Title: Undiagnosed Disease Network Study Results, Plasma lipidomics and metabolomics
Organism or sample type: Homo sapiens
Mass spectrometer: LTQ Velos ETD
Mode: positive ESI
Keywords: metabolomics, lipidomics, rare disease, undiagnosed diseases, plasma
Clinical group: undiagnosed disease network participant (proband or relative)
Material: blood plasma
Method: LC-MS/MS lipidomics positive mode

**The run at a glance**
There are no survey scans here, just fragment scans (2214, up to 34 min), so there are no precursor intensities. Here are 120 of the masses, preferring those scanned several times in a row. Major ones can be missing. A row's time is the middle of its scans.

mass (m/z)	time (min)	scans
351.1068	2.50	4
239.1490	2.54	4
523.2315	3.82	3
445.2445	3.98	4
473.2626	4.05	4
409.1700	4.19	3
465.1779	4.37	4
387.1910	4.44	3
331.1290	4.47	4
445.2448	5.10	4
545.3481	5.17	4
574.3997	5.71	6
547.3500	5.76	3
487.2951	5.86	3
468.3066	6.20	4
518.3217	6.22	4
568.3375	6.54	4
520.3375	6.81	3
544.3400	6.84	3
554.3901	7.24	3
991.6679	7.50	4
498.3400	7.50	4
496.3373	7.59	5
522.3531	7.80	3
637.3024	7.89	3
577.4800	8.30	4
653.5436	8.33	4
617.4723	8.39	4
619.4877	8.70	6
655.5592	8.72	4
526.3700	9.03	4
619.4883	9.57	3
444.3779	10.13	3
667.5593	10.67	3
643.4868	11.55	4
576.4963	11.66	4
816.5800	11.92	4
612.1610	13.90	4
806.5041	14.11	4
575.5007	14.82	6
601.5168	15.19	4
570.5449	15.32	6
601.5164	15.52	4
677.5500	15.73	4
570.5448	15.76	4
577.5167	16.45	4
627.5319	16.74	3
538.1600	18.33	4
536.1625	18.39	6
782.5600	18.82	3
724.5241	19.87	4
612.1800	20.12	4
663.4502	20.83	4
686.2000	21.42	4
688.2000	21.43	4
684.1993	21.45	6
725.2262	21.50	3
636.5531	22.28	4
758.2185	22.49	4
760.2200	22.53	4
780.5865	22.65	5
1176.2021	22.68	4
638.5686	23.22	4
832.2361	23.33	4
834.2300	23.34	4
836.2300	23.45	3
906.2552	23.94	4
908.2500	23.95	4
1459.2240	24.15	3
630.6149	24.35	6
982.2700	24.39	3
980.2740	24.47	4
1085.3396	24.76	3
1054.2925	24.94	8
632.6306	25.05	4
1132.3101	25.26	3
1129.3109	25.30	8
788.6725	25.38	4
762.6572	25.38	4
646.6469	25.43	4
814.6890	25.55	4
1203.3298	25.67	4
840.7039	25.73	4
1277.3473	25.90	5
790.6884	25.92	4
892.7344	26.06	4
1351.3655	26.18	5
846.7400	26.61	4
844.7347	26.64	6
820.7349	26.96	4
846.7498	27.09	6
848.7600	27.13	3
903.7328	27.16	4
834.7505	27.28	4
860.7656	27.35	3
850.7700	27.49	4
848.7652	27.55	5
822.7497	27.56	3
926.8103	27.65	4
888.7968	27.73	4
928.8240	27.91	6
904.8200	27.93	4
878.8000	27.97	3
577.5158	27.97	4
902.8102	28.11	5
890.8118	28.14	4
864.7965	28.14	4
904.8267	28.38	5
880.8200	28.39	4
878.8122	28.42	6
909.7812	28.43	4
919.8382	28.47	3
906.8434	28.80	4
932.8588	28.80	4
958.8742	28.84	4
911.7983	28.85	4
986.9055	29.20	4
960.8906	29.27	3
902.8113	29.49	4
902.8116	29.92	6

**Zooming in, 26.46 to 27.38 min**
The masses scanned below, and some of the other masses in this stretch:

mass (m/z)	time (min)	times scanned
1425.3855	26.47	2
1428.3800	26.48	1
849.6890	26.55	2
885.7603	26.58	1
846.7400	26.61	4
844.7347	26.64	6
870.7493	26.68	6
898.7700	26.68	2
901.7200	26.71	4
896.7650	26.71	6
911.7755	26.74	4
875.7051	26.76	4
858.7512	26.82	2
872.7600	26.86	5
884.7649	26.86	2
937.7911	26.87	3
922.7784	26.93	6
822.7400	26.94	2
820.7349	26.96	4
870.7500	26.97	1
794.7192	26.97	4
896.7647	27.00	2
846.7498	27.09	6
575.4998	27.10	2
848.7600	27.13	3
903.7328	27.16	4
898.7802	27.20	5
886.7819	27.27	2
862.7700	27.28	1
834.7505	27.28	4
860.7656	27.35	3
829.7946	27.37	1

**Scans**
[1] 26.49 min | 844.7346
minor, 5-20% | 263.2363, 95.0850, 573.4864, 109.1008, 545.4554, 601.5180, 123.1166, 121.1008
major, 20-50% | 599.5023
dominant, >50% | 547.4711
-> [M+NH4]+ of TG 50:4, C53H94O6 (rule-based lipid annotation). Only the total of carbons and double bonds is known.
Annotated peaks: 601.5180 = C39H69O4+; 599.5023 = C39H67O4+; 573.4864 = C37H65O4+; 547.4711 = C35H63O4+; 545.4554 = C35H61O4+; 263.2363 = C18H31O+; 123.1166 = C9H15+; 121.1008 = C9H13+; 109.1008 = C8H13+; 95.0850 = C7H11+

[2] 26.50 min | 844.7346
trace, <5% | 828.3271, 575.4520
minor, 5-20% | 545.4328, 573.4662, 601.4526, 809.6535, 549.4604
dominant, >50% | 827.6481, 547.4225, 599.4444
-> Ion formula C53H98NO6+; adduct and structure open. A better scan would help confirm this. Much of the strong signal is not assigned to this ion.

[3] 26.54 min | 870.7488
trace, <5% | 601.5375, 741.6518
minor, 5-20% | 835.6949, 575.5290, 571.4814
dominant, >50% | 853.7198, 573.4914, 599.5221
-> Ion formula C55H100NO6+; adduct and structure open.

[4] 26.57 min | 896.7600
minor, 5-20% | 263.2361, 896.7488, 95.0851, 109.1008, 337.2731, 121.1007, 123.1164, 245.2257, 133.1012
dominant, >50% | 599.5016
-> Ion formula probably C57H102NO6+.
Annotated peaks: 599.5016 = C39H67O4+; 337.2731 = C21H37O3+; 263.2361 = C18H31O+; 245.2257 = C18H29+; 133.1012 = C10H13+; 123.1164 = C9H15+; 121.1007 = C9H13+; 109.1008 = C8H13+; 95.0851 = C7H11+

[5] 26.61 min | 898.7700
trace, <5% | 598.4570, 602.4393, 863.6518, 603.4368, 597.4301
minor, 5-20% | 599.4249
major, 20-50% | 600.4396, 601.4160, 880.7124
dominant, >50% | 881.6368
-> Ion formula probably C57H102NO6+. The selected precursor is its M+2 isotope peak.

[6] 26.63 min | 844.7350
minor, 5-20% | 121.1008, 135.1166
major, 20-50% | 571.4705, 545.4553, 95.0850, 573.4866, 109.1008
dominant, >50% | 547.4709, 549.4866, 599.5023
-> Level 3: TG 50:4 | C53H94O6 | [M+NH4]+.
Annotated peaks: 599.5023 = C39H67O4+; 573.4866 = C37H65O4+; 571.4705 = C37H63O4+; 549.4866 = C35H65O4+; 547.4709 = C35H63O4+; 545.4553 = C35H61O4+; 135.1166 = C10H15+; 121.1008 = C9H13+; 109.1008 = C8H13+; 95.0850 = C7H11+

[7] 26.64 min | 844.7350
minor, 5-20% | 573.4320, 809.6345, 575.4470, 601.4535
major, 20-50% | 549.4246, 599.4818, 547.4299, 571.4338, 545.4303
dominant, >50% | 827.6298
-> Ion formula probably C53H98NO6+. Much of the strong signal is not assigned to this ion.

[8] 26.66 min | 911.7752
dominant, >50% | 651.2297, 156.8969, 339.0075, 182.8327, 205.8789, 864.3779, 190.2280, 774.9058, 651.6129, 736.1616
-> Ion formula probably C57H103N2O6+. This ion alone may not settle the call.

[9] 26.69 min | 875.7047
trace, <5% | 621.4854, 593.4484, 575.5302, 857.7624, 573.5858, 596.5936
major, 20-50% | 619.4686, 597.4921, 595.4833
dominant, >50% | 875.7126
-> Ion formula probably C55H96NaO6+. A better scan would help confirm this.

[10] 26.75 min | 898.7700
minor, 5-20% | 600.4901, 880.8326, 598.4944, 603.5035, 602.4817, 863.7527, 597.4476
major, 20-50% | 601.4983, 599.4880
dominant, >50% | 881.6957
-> Ion formula probably C57H102NO6+. The selected precursor is its M+2 isotope peak.

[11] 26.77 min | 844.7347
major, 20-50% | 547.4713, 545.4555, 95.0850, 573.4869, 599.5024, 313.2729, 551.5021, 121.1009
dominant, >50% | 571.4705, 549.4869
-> Level 3: TG 50:4 | C53H94O6 | [M+NH4]+. Sum composition; the individual chains are not resolved.
Annotated peaks: 599.5024 = C39H67O4+; 573.4869 = C37H65O4+; 571.4705 = C37H63O4+; 551.5021 = C35H67O4+; 549.4869 = C35H65O4+; 547.4713 = C35H63O4+; 545.4555 = C35H61O4+; 313.2729 = C19H37O3+; 121.1009 = C9H13+; 95.0850 = C7H11+

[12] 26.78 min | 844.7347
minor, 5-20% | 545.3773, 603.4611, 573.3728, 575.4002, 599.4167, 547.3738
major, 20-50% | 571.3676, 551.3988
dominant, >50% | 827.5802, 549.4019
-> Ion formula probably C53H98NO6+. Much of the strong signal is not assigned to this ion.

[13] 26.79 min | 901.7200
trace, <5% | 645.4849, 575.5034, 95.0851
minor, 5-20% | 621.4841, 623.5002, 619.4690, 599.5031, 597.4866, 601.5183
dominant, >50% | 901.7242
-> C57H98NaO6+; most likely C57H98O6 as [M+Na]+. No structure assigned. Estimated probability 0.98.
Annotated peaks: 901.7242 = C57H98NaO6+ precursor; 645.4849 = C41H66NaO4+; 601.5183 = C39H69O4+; 599.5031 = C39H67O4+; 597.4866 = C39H65O4+; 575.5034 = C37H67O4+; 95.0851 = C7H11+

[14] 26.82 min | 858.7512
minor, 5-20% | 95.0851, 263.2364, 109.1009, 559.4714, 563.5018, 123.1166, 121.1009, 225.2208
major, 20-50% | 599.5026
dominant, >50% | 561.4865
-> Lipid: TG 51:4 (C54H96O6, [M+NH4]+).
Annotated peaks: 599.5026 = C39H67O4+; 563.5018 = C36H67O4+; 561.4865 = C36H65O4+; 559.4714 = C36H63O4+; 263.2364 = C18H31O+; 225.2208 = C15H29O+; 123.1166 = C9H15+; 121.1009 = C9H13+; 109.1009 = C8H13+; 95.0851 = C7H11+

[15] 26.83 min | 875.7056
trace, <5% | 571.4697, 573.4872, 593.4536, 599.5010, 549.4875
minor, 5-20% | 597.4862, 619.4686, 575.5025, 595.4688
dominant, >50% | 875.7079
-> C55H96NaO6+; most likely C55H96O6 as [M+Na]+. No structure assigned. Estimated probability 0.95.
Annotated peaks: 875.7079 = C55H96NaO6+ precursor; 619.4686 = C39H64NaO4+; 575.5025 = C37H67O4+; 573.4872 = C37H65O4+; 549.4875 = C35H65O4+

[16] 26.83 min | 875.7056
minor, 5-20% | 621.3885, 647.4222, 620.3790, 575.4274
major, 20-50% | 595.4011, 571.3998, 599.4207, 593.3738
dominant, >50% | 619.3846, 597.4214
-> Ion formula C55H96NaO6+; adduct and structure open. A better scan would help confirm this.

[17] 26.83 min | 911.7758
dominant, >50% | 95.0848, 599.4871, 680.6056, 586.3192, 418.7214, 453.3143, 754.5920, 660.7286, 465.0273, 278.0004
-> Ion formula probably C57H103N2O6+. This ion alone may not settle the call.

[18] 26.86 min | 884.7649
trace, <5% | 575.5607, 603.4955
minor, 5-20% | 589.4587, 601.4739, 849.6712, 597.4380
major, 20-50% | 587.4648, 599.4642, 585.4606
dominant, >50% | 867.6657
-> Ion formula probably C56H102NO6+. Much of the strong signal is not assigned to this ion.

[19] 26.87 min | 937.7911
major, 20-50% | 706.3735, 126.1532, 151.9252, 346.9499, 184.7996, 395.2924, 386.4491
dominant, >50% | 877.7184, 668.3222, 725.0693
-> Ion formula probably C59H105N2O6+. This ion alone may not settle the call.

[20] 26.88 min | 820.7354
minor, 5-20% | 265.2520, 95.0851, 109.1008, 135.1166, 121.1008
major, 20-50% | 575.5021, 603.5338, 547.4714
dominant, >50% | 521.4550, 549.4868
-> Level 3: TG 48:2 | C51H94O6 | [M+NH4]+. Sum composition; the individual chains are not resolved.
Annotated peaks: 603.5338 = C39H71O4+; 575.5021 = C37H67O4+; 549.4868 = C35H65O4+; 547.4714 = C35H63O4+; 521.4550 = C33H61O4+; 265.2520 = C18H33O+; 135.1166 = C10H15+; 121.1008 = C9H13+; 109.1008 = C8H13+; 95.0851 = C7H11+

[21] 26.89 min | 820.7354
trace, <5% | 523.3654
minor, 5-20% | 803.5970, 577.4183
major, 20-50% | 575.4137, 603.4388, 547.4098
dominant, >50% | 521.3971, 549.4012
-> Ion formula C51H98NO6+; adduct and structure open. A better scan would help confirm this. Much of the strong signal is not assigned to this ion.

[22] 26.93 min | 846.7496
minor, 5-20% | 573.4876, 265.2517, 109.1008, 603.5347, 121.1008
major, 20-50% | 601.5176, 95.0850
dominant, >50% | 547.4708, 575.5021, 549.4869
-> Level 3: TG 50:3 | C53H96O6 | [M+NH4]+.
Annotated peaks: 603.5347 = C39H71O4+; 601.5176 = C39H69O4+; 575.5021 = C37H67O4+; 573.4876 = C37H65O4+; 549.4869 = C35H65O4+; 547.4708 = C35H63O4+; 265.2517 = C18H33O+; 121.1008 = C9H13+; 109.1008 = C8H13+; 95.0850 = C7H11+

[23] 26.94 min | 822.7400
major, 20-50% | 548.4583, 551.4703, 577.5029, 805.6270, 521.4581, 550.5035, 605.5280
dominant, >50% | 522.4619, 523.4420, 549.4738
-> Ion formula probably C51H98NO6+. The selected precursor is its M+2 isotope peak.

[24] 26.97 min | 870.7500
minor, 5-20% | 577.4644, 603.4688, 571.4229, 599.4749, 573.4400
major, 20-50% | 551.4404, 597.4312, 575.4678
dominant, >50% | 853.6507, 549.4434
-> Ion formula probably C55H100NO6+. Much of the strong signal is not assigned to this ion.

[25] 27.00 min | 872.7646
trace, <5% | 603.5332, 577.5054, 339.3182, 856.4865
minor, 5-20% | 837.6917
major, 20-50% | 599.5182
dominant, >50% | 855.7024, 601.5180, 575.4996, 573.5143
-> Ion formula C55H102NO6+; adduct and structure open.

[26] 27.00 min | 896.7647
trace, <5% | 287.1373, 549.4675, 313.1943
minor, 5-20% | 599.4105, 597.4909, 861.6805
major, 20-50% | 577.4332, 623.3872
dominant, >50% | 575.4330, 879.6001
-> Ion formula probably C57H102NO6+.

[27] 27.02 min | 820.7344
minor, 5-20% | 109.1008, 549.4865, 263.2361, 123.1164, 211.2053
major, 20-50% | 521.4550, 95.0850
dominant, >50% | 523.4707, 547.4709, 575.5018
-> Level 3: TG 48:2 | C51H94O6 | [M+NH4]+.
Annotated peaks: 575.5018 = C37H67O4+; 549.4865 = C35H65O4+; 547.4709 = C35H63O4+; 523.4707 = C33H63O4+; 521.4550 = C33H61O4+; 263.2361 = C18H31O+; 211.2053 = C14H27O+; 123.1164 = C9H15+; 109.1008 = C8H13+; 95.0850 = C7H11+

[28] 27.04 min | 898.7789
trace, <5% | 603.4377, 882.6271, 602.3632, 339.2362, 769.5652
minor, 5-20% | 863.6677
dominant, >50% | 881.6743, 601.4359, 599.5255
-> Ion formula C57H104NO6+; adduct and structure open. A better scan would help confirm this.

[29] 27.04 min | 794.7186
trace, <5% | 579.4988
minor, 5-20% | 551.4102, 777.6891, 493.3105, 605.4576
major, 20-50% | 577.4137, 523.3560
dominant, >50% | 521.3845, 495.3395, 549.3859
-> Ion formula probably C49H96NO6+. Much of the strong signal is not assigned to this ion.

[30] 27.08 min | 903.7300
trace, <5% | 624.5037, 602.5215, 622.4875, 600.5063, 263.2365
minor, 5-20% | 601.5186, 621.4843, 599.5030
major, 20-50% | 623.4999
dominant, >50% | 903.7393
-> Ion formula probably C57H98NaO6+.

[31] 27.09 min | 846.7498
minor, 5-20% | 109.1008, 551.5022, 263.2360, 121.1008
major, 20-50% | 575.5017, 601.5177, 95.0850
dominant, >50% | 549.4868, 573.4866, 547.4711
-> Lipid: TG 50:3 (C53H96O6, [M+NH4]+).
Annotated peaks: 601.5177 = C39H69O4+; 575.5017 = C37H67O4+; 573.4866 = C37H65O4+; 551.5022 = C35H67O4+; 549.4868 = C35H65O4+; 547.4711 = C35H63O4+; 263.2360 = C18H31O+; 121.1008 = C9H13+; 109.1008 = C8H13+; 95.0850 = C7H11+

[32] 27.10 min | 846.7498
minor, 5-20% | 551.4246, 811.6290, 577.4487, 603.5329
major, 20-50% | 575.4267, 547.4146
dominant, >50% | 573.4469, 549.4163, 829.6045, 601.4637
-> Ion formula probably C53H100NO6+. Much of the strong signal is not assigned to this ion.

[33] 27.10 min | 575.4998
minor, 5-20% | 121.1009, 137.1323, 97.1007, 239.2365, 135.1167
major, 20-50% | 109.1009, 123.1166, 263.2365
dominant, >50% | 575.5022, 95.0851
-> Ion formula C37H67O4+; adduct and structure open. Estimated probability 0.99.
Annotated peaks: 575.5022 = C37H67O4+ precursor; 263.2365 = C18H31O+; 239.2365 = C16H31O+; 137.1323 = C10H17+; 135.1167 = C10H15+; 123.1166 = C9H15+; 121.1009 = C9H13+; 109.1009 = C8H13+; 97.1007 = C7H13+; 95.0851 = C7H11+

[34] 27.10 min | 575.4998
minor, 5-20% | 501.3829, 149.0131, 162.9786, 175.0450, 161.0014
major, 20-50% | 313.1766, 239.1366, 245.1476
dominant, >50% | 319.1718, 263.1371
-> Ion formula C37H67O4+; adduct and structure open. A better scan would help confirm this. Much of the strong signal is not assigned to this ion.

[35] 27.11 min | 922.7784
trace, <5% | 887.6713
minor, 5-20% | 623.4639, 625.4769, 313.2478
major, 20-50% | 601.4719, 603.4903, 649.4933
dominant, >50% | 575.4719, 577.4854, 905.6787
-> Ion formula C59H104NO6+; adduct and structure open. A better scan would help confirm this.

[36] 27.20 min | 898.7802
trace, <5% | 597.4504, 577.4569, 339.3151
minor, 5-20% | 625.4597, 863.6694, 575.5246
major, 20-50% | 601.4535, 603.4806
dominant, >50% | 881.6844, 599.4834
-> Ion formula probably C57H104NO6+. A better scan would help confirm this. Much of the strong signal is not assigned to this ion.

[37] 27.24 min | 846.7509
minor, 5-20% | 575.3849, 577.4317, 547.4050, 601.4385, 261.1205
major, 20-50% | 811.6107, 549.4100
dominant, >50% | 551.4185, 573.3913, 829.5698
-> Ion formula probably C53H100NO6+. Much of the strong signal is not assigned to this ion.

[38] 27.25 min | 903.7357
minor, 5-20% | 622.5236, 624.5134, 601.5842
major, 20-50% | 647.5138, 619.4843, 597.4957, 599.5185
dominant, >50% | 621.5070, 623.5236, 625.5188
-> C57H100NaO6+; most likely C57H100O6 as [M+Na]+. No structure assigned. A better scan would help confirm this. Estimated probability 0.92.
Annotated peaks: 625.5188 = C41H69O4+; 623.5236 = C38H71O6+

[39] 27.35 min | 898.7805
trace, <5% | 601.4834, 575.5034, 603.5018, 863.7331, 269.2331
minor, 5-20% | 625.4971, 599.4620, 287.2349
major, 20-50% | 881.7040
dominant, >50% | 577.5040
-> Elutes with scan 38, and the two masses fit one molecule, C57H100O6, as [M+Na]+ there and [M+NH4]+ here. That would make the ion C57H104NO6+.
Annotated peaks: 601.4834 = C38H65O5+; 577.5040 = C36H67NO4+•; 575.5034 = C37H67O4+

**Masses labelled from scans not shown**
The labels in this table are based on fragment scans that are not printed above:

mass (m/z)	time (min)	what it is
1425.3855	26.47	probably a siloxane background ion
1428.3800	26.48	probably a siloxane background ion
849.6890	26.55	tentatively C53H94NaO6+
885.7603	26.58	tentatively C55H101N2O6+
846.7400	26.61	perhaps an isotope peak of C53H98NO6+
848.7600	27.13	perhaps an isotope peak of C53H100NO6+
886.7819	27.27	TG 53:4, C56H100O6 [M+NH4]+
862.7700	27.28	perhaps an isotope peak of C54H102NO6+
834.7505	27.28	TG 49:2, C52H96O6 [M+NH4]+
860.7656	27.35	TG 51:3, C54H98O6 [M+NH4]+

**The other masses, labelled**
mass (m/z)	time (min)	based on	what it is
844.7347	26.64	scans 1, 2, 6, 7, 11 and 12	TG 50:4, C53H94O6 [M+NH4]+
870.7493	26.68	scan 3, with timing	probably [M+NH4]+ of the molecule that gives 875.7051 (C55H96O6)
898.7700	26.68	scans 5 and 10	perhaps an isotope peak of C57H102NO6+
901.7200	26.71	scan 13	probably C57H98O6 [M+Na]+
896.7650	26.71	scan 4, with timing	probably [M+NH4]+ of the molecule that gives 901.7200 (C57H98O6)
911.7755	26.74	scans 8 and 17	tentatively C57H103N2O6+
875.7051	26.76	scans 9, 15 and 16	probably C55H96O6 [M+Na]+
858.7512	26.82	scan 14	TG 51:4, C54H96O6 [M+NH4]+
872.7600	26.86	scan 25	probably C55H102NO6+
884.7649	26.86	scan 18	tentatively C56H102NO6+ (the spectrum may be mixed)
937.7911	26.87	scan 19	tentatively C59H105N2O6+
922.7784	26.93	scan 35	probably C59H104NO6+
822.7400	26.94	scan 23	perhaps an isotope peak of C51H98NO6+
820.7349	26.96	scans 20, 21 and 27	TG 48:2, C51H94O6 [M+NH4]+
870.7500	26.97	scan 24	tentatively C55H100NO6+ (the spectrum may be mixed)
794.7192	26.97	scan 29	tentatively C49H96NO6+ (the spectrum may be mixed)
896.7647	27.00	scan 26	tentatively C57H102NO6+
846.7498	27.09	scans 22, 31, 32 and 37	TG 50:3, C53H96O6 [M+NH4]+
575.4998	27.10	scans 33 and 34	C37H67O4+
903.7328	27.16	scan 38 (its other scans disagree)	probably C57H100O6 [M+Na]+
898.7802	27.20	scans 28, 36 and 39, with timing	probably [M+NH4]+ of the molecule that gives 903.7328 (C57H100O6)
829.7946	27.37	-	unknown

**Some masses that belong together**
- At 26.71 min, 2 masses probably come from one molecule, C57H98O6: 901.7200 [M+Na]+ and 896.7650 [M+NH4]+.
- At 26.76 min, 2 masses probably come from one molecule, C55H96O6: 875.7051 [M+Na]+ and 870.7493 [M+NH4]+.
- At 27.16 min, 2 masses probably come from one molecule, C57H100O6: 903.7328 [M+Na]+ and 898.7802 [M+NH4]+.